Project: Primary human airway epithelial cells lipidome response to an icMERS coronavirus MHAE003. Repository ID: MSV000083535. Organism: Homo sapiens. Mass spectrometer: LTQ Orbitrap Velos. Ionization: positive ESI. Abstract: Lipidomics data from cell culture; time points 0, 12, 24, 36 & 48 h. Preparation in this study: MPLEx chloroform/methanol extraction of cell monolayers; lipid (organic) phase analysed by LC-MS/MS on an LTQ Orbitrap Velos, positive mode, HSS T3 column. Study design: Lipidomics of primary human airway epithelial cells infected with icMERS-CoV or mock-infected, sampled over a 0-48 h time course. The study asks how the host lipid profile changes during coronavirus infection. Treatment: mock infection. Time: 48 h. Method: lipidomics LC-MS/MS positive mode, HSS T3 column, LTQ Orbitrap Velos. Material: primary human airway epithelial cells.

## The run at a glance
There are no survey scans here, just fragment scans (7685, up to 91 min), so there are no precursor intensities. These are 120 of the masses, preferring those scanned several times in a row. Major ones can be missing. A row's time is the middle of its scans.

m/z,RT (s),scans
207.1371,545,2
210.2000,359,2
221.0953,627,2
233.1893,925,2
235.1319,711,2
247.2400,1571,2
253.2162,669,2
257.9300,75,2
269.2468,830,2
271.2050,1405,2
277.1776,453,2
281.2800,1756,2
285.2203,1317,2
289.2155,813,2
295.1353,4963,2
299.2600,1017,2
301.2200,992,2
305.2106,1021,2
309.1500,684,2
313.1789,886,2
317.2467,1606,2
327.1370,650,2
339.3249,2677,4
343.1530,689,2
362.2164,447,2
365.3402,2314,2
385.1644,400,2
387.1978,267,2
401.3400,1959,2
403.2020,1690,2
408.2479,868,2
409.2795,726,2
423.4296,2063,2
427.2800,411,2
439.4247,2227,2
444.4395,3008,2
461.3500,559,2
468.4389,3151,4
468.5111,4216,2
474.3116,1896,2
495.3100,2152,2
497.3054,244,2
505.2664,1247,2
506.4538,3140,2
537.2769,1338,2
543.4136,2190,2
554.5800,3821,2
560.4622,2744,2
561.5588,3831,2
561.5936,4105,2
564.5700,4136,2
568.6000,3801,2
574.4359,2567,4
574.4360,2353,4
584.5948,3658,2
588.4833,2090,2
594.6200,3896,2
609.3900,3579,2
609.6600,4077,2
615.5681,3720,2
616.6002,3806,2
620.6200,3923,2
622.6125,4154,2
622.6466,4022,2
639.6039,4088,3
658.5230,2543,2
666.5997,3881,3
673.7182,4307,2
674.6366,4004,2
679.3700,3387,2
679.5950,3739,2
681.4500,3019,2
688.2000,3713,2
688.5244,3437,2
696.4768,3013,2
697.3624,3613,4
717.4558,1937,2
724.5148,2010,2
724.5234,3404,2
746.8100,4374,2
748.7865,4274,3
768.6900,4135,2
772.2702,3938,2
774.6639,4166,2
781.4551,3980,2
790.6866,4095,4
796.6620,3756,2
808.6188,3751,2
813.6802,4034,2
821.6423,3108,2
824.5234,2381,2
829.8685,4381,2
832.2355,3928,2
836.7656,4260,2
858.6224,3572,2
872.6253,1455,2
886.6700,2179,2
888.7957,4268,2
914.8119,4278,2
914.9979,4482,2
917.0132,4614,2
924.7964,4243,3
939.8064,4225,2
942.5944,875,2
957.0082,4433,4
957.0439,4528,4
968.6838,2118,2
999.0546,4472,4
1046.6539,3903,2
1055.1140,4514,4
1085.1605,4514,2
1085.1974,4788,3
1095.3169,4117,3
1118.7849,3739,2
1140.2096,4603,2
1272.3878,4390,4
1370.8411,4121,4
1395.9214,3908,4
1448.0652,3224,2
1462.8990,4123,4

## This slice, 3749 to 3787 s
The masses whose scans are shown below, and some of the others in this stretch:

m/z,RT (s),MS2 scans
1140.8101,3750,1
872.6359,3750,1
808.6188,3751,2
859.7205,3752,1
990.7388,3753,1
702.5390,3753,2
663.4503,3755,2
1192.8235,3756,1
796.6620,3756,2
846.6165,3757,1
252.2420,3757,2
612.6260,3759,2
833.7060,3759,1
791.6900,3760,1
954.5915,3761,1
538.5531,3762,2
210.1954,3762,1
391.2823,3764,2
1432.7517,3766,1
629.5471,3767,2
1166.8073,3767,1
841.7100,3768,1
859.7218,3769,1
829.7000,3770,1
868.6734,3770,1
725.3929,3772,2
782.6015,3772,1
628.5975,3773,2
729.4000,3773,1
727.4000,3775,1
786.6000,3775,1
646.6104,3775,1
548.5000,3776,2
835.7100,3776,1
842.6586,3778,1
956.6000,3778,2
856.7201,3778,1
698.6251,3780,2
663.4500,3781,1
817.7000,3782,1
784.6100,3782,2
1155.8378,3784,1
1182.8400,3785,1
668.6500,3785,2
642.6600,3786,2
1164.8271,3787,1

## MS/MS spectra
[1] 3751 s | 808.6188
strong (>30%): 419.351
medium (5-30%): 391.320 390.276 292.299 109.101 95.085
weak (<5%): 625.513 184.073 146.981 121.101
Ion formula probably C47H87NO7P+. Class: Glycerophospholipids.
Annotated peaks: 95.085 C7H11+; 109.101 C8H13+; 121.101 C9H13+; 184.073 C5H15NO4P+; 292.299 C20H38N+; 391.320 C25H43O3+; 419.351 C27H47O3+

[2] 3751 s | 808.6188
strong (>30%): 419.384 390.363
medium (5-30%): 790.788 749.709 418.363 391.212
Ion formula probably C47H87NO7P+. Class: Glycerophospholipids. A better scan would help confirm this.

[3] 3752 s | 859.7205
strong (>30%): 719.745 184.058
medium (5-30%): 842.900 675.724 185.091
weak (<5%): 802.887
Probably SM 44:1;O3, C49H99N2O7P, as [M+H]+. A better scan would help confirm this.
Annotated peaks: 185.091 C8H13N2O3+

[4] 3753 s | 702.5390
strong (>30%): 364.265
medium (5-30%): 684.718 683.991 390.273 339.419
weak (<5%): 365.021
Ion formula probably C39H77NO7P+.
Annotated peaks: 364.265 C25H34NO+

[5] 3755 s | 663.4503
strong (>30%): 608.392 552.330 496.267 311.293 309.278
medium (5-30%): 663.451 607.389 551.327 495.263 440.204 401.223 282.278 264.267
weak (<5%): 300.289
Ion formula probably C42H64O4P+.

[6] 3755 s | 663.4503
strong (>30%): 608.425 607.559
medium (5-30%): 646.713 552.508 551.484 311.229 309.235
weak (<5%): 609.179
Ion formula probably C42H64O4P+. A better scan would help confirm this.

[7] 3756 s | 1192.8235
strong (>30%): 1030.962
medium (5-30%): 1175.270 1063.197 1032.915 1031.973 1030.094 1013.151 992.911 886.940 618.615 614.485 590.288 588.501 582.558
Ion formula probably C60H110N11O13+.

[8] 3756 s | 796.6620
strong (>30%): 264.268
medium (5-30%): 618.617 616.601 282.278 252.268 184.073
Fragments are those of a hexosylceramide. Mass fits HexCer 18:1;O2/23:1, C47H89NO8, as [M+H]+. Double-bond positions are not determined.
Annotated peaks: 252.268 C17H34N+; 264.268 C18H34N+; 282.278 C18H36NO+; 616.601 C41H78NO2+; 618.617 C41H80NO2+

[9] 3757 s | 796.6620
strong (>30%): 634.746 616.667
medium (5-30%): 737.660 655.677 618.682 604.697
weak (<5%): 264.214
Composition C47H90NO8+; not identified further. A better scan would help confirm this.

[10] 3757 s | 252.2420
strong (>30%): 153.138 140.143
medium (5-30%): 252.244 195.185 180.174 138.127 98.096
C15H30N3+; most likely C15H29N3 as [M+H]+. No structure assigned.
Annotated peaks: 98.096 C6H12N+; 138.127 C9H16N+; 140.143 C9H18N+; 153.138 C9H17N2+; 180.174 C12H22N+; 195.185 C12H23N2+; 252.244 C15H30N3+ precursor

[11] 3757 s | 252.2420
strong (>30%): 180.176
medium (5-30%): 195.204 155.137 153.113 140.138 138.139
Ion formula probably C15H30N3+. A better scan would help confirm this.

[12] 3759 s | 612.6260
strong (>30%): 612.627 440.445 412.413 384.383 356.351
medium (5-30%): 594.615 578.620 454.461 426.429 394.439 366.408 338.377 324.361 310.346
Ion formula probably C39H82NO3+.
Annotated peaks: 310.346 C21H44N+; 324.361 C22H46N+; 338.377 C23H48N+; 356.351 C22H46NO2+; 366.408 C25H52N+; 384.383 C24H50NO2+; 394.439 C27H56N+; 412.413 C26H54NO2+; 426.429 C27H56NO2+; 440.445 C28H58NO2+; 454.461 C29H60NO2+; 594.615 C39H80NO2+; 612.627 C39H82NO3+ precursor

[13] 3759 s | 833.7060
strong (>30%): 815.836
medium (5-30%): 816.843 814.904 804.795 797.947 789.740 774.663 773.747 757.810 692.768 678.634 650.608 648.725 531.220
Ion formula probably C47H98N2O7P+. A better scan would help confirm this.

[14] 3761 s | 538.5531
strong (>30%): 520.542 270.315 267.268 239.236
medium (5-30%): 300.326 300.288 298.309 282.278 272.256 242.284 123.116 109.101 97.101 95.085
C35H72NO2+; most likely C35H71NO2 as [M+H]+. No structure assigned.
Annotated peaks: 95.085 C7H11+; 97.101 C7H13+; 109.101 C8H13+; 123.116 C9H15+; 239.236 C16H31O+; 242.284 C16H36N+; 267.268 C18H35O+; 270.315 C18H40N+; 272.256 C16H34NO2+; 282.278 C18H36NO+; 298.309 C19H40NO+; 300.288 C18H38NO2+; 300.326 C19H42NO+; 520.542 C35H70NO+
Structure candidates for C35H71NO2 [M+H]+, most likely first: 2-(heptadecylamino)octadec-4-ene-1,3-diol, CCCCCCCCCCCCCC=CC(O)C(CO)NCCCCCCCCCCCCCCCCC, p=10%; not listed, p=90%

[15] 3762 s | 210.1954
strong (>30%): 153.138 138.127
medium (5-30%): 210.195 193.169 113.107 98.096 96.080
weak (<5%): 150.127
C12H24N3+; most likely C12H23N3 as [M+H]+. No structure assigned.
Annotated peaks: 96.080 C6H10N+; 98.096 C6H12N+; 113.107 C6H13N2+; 138.127 C9H16N+; 150.127 C10H16N+; 153.138 C9H17N2+; 193.169 C12H21N2+; 210.195 C12H24N3+ precursor

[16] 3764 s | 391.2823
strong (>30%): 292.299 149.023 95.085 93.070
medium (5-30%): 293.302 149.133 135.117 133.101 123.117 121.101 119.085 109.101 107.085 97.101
C24H39O4+; most likely C24H38O4 as [M+H]+. No structure assigned.
Annotated peaks: 93.070 C7H9+; 95.085 C7H11+; 97.101 C7H13+; 107.085 C8H11+; 109.101 C8H13+; 119.085 C9H11+; 121.101 C9H13+; 123.117 C9H15+; 133.101 C10H13+; 135.117 C10H15+; 149.023 C8H5O3+; 149.133 C11H17+

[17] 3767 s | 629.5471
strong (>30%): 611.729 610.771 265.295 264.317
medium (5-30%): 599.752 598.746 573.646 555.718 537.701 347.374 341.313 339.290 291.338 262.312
Ion formula probably C41H73O4+. Some main peaks are unassigned, so the spectrum may be mixed.

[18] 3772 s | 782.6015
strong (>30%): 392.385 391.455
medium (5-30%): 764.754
Ion formula probably C45H85NO7P+. A better scan would help confirm this.

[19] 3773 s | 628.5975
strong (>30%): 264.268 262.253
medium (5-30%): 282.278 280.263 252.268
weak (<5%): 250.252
Fragments are those of a ceramide. Mass fits Cer 42:3;O2, C42H79NO3, as [M+H-H2O]+.
Annotated peaks: 250.252 C17H32N+; 252.268 C17H34N+; 262.253 C18H32N+; 264.268 C18H34N+; 280.263 C18H34NO+; 282.278 C18H36NO+

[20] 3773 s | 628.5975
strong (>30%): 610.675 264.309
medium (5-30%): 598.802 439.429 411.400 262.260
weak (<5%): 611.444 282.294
Composition C42H78NO2+; not identified further. A better scan would help confirm this. Some main peaks are unassigned, so the spectrum may be mixed.

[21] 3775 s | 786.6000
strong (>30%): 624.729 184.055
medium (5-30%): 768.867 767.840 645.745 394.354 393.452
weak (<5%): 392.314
Ion formula probably C44H85NO8P+. A better scan would help confirm this. Some main peaks are unassigned, so the spectrum may be mixed.

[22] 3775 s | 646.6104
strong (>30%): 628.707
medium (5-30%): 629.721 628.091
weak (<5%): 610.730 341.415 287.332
Ion formula probably C42H80NO3+. A better scan would help confirm this. Some main peaks are unassigned, so the spectrum may be mixed.

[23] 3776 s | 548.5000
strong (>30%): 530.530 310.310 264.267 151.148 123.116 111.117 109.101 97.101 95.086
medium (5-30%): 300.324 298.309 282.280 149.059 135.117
Lipid: Cer 18:1;O2/17:2 (C35H65NO3, [M+H]+). Double-bond positions are not determined.
Annotated peaks: 95.086 C7H11+; 97.101 C7H13+; 109.101 C8H13+; 111.117 C8H15+; 123.116 C9H15+; 135.117 C10H15+; 149.059 C9H9O2+; 151.148 C11H19+; 264.267 C18H34N+; 298.309 C19H40NO+; 300.324 C19H42NO+; 310.310 C20H40NO+

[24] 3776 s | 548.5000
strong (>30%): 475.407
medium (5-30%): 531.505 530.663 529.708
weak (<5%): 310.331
Ion formula probably C35H66NO3+. A better scan would help confirm this. Some main peaks are unassigned, so the spectrum may be mixed.

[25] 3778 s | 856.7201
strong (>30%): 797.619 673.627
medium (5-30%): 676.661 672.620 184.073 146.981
Ion formula probably C49H99N3O6P+. Another ion of the same compound would help confirm this.
Annotated peaks: 184.073 C5H15NO4P+

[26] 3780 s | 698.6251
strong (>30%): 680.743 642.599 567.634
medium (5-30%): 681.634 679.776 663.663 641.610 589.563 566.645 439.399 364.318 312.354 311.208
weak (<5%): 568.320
Ion formula probably C42H84NO6+.

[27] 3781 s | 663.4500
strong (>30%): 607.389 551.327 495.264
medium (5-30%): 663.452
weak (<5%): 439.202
[M+H]+ of C42H63O4P, probably Tris(2,4-di-tert-butylphenyl)phosphate, CC(C)(C)c1ccc(OP(=O)(Oc2ccc(C(C)(C)C)cc2C(C)(C)C)Oc2ccc(C(C)(C)C)cc2C(C)(C)C)c(C(C)(C)C)c1. Class: Organic phosphoric acids and derivatives.
Annotated peaks: 439.202 C26H32O4P+; 495.264 C30H40O4P+; 551.327 C34H48O4P+; 607.389 C38H56O4P+; 663.452 C42H64O4P+ precursor
Structure candidates for C42H63O4P [M+H]+, most likely first: Tris(2,4-di-tert-butylphenyl)phosphate, CC(C)(C)c1ccc(OP(=O)(Oc2ccc(C(C)(C)C)cc2C(C)(C)C)Oc2ccc(C(C)(C)C)cc2C(C)(C)C)c(C(C)(C)C)c1, p=80%; tris(3,5-ditert-butylphenyl) phosphate, CC(C)(C)c1cc(OP(=O)(Oc2cc(C(C)(C)C)cc(C(C)(C)C)c2)Oc2cc(C(C)(C)C)cc(C(C)(C)C)c2)cc(C(C)(C)C)c1, p=4%; not listed, p=16%

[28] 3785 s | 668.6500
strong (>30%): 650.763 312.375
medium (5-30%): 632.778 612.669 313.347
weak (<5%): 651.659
Ion formula probably C42H86NO4+. A better scan would help confirm this. Some main peaks are unassigned, so the spectrum may be mixed.

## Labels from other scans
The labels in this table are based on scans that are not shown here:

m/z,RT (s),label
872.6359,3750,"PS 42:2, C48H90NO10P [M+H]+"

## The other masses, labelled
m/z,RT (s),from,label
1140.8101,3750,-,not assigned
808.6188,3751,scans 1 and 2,tentatively C47H87NO7P+
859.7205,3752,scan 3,"likely SM 44:1;O3, C49H99N2O7P [M+H]+"
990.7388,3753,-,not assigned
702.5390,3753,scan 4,tentatively C39H77NO7P+
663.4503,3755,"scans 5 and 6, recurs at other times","tentatively C42H64O4P+ (perhaps background, or a peak's tail)"
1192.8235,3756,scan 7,tentatively C60H110N11O13+
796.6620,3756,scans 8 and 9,"HexCer 18:1;O2/23:1, C47H89NO8 [M+H]+"
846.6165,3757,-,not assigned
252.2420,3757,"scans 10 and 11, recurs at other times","probably C15H29N3 [M+H]+ (perhaps background, or a peak's tail)"
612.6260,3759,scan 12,tentatively C39H82NO3+
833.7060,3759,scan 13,tentatively C47H98N2O7P+
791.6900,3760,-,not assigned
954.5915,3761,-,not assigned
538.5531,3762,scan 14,probably C35H71NO2 [M+H]+
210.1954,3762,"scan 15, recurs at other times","probably C12H23N3 [M+H]+ (perhaps background, or a peak's tail)"
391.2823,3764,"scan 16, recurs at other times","probably C24H38O4 [M+H]+ (perhaps background, or a peak's tail)"
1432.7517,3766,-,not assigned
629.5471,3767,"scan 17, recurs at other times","tentatively C41H73O4+ (the spectrum may be mixed) (perhaps background, or a peak's tail)"
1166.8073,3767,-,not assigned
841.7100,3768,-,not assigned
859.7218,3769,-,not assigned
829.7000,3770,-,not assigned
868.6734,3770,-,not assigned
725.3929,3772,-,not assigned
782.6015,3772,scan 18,tentatively C45H85NO7P+
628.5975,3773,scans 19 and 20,"Cer 42:3;O2, C42H79NO3 [M+H-H2O]+"
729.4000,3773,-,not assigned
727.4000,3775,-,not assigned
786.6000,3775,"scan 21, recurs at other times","tentatively C44H85NO8P+ (the spectrum may be mixed) (perhaps background, or a peak's tail)"
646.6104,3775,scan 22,tentatively C42H80NO3+ (the spectrum may be mixed)
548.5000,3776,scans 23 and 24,"Cer 18:1;O2/17:2, C35H65NO3 [M+H]+"
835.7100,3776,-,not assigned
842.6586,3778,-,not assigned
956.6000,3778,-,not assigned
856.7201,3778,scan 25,tentatively C49H99N3O6P+
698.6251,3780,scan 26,tentatively C42H84NO6+
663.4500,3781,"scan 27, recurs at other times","likely Tris(2,4-di-tert-butylphenyl)phosphate, C42H63O4P [M+H]+, usually a lab contaminant (perhaps background, or a peak's tail)"
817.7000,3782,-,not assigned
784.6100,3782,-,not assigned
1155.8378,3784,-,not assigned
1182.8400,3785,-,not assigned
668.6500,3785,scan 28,tentatively C42H86NO4+ (the spectrum may be mixed)
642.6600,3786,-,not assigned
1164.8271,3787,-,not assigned